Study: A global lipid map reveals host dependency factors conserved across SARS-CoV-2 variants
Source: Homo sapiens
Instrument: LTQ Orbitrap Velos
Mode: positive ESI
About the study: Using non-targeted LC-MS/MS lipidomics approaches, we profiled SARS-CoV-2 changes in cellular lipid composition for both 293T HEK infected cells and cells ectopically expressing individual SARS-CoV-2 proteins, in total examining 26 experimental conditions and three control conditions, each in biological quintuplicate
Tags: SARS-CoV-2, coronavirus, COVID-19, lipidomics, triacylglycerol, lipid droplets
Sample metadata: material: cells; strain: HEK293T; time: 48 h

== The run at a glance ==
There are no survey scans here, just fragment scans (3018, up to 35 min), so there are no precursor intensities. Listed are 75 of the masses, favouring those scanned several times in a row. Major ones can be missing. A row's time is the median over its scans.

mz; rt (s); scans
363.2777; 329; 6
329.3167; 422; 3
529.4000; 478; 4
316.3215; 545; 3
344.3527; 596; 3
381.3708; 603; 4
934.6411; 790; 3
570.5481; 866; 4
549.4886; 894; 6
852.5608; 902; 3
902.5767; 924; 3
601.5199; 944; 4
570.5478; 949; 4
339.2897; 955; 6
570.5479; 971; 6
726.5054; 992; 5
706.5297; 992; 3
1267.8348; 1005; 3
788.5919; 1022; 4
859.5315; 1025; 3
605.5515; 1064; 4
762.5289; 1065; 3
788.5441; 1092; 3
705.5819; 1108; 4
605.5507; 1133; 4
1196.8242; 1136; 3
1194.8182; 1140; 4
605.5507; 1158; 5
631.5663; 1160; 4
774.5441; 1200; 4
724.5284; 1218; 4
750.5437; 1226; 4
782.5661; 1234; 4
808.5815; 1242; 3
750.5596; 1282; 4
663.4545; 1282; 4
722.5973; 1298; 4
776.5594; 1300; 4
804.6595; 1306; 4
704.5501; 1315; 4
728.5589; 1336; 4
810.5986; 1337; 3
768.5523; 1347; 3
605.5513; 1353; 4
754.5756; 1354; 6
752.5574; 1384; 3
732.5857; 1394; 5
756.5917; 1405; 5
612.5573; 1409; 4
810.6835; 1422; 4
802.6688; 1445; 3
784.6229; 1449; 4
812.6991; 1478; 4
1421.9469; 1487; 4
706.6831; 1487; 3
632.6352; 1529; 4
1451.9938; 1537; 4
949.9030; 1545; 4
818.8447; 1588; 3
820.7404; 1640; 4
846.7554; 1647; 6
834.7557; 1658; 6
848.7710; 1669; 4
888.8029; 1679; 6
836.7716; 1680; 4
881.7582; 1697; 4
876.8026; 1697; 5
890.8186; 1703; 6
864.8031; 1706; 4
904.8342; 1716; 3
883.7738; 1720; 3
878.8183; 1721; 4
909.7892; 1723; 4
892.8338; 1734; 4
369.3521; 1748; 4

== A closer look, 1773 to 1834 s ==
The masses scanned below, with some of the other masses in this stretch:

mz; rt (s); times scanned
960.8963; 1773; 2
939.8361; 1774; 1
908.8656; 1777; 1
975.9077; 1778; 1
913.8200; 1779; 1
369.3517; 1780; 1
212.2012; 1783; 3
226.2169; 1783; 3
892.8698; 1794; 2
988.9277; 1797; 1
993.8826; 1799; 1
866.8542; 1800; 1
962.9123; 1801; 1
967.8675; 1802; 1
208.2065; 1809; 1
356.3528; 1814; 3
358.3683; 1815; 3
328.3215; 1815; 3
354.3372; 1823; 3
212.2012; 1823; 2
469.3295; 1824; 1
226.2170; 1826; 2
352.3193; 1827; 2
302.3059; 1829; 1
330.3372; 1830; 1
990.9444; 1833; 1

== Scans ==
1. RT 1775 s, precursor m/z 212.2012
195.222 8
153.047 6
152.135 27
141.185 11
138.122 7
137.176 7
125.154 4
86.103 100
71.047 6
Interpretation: Best ion formula, uncertain: C13H26NO+. Much of the strong signal is not assigned to this ion.

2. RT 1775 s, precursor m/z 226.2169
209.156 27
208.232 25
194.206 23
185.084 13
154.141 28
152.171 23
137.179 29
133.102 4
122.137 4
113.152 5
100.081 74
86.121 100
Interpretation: Best ion formula, uncertain: C14H28NO+. This scan alone may not settle the call. Much of the strong signal is not assigned to this ion.

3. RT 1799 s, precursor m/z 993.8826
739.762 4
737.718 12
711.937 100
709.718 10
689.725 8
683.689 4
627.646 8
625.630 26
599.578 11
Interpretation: Ion formula C63H118NaO6+; adduct and structure open. This scan alone may not settle the call.

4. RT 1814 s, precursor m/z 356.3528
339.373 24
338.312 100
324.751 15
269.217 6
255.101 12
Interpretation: Ion formula C22H46NO2+; adduct and structure open. Much of the strong signal is not assigned to this ion.

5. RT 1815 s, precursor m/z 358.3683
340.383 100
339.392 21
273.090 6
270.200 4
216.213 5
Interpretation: Best ion formula, uncertain: C22H48NO2+.

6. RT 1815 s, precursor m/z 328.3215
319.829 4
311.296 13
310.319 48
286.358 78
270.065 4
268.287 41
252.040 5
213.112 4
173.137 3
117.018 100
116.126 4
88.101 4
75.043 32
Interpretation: Best ion formula, uncertain: C20H42NO2+. Much of the strong signal is not assigned to this ion.

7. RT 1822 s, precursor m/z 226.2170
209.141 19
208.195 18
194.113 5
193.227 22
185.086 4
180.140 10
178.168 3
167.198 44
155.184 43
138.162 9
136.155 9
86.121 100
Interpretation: Best ion formula, uncertain: C14H28NO+. This scan alone may not settle the call. Much of the strong signal is not assigned to this ion.

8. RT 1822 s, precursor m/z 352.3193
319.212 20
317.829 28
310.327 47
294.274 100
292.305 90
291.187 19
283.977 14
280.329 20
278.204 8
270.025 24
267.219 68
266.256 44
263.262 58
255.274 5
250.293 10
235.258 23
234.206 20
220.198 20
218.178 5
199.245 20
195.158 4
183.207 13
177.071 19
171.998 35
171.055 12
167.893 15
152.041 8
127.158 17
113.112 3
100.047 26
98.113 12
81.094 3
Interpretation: Best ion formula, uncertain: C20H43NNaO2+. This ion alone may not settle the call. Much of the strong signal is not assigned to this ion.

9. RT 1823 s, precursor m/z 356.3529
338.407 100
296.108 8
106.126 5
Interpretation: Ion formula C22H46NO2+; adduct and structure open. Much of the strong signal is not assigned to this ion.

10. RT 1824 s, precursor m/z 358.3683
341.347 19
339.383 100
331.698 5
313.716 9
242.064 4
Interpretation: Ion formula C22H48NO2+; adduct and structure open.

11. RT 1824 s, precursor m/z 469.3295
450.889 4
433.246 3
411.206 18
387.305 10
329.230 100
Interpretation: Best ion formula, uncertain: C28H46NaO4+. This scan alone may not settle the call. Much of the strong signal is not assigned to this ion.

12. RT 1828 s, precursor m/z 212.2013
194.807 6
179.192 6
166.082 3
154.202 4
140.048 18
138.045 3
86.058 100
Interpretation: Best ion formula, uncertain: C13H26NO+. Much of the strong signal is not assigned to this ion.

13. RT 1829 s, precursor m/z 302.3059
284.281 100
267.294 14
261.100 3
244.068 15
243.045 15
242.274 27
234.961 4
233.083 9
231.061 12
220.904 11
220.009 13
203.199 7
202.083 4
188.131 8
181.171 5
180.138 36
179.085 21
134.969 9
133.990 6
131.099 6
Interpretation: Best ion formula, uncertain: C18H40NO2+. Much of the strong signal is not assigned to this ion.

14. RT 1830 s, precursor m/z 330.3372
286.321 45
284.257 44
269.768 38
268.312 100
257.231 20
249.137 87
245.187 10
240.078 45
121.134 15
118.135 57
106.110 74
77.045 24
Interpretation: Ion formula C20H44NO2+; adduct and structure open. Much of the strong signal is not assigned to this ion.

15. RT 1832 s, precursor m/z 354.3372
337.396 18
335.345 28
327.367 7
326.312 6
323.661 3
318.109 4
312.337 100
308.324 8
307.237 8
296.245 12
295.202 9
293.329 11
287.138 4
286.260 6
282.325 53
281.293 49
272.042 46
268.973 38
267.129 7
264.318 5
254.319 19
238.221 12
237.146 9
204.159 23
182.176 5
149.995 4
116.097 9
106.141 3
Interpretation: Best ion formula, uncertain: C22H44NO2+. Much of the strong signal is not assigned to this ion.

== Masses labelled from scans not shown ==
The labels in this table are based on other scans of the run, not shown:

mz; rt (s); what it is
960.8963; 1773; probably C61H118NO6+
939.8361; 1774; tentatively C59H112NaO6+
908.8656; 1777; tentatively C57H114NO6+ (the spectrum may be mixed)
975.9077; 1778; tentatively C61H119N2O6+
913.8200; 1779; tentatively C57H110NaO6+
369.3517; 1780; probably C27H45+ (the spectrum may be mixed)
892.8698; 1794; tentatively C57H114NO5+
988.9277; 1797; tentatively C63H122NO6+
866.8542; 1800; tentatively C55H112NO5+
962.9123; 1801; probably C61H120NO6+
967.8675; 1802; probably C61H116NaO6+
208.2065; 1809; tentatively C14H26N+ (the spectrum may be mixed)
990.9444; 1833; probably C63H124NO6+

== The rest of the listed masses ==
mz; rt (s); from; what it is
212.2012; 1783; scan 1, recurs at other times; tentatively C13H26NO+ (the spectrum may be mixed) (perhaps background, or a peak's tail)
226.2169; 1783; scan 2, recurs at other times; tentatively C14H28NO+ (the spectrum may be mixed) (perhaps background, or a peak's tail)
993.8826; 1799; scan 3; probably C63H118NaO6+
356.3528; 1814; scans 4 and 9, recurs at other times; probably C22H46NO2+ (the spectrum may be mixed) (perhaps background, or a peak's tail)
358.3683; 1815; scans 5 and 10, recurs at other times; tentatively C22H48NO2+ (perhaps background, or a peak's tail)
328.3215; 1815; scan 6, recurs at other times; tentatively C20H42NO2+ (the spectrum may be mixed) (perhaps background, or a peak's tail)
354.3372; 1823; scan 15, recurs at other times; tentatively C22H44NO2+ (the spectrum may be mixed) (perhaps background, or a peak's tail)
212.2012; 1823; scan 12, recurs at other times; tentatively C13H26NO+ (the spectrum may be mixed) (perhaps background, or a peak's tail)
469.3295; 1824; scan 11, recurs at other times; tentatively C28H46NaO4+ (the spectrum may be mixed) (perhaps background, or a peak's tail)
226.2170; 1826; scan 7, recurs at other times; tentatively C14H28NO+ (the spectrum may be mixed) (perhaps background, or a peak's tail)
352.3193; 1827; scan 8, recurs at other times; tentatively C20H43NNaO2+ (the spectrum may be mixed) (perhaps background, or a peak's tail)
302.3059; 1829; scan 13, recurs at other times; tentatively C18H40NO2+ (the spectrum may be mixed) (perhaps background, or a peak's tail)
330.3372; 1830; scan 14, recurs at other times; probably C20H44NO2+ (the spectrum may be mixed) (perhaps background, or a peak's tail)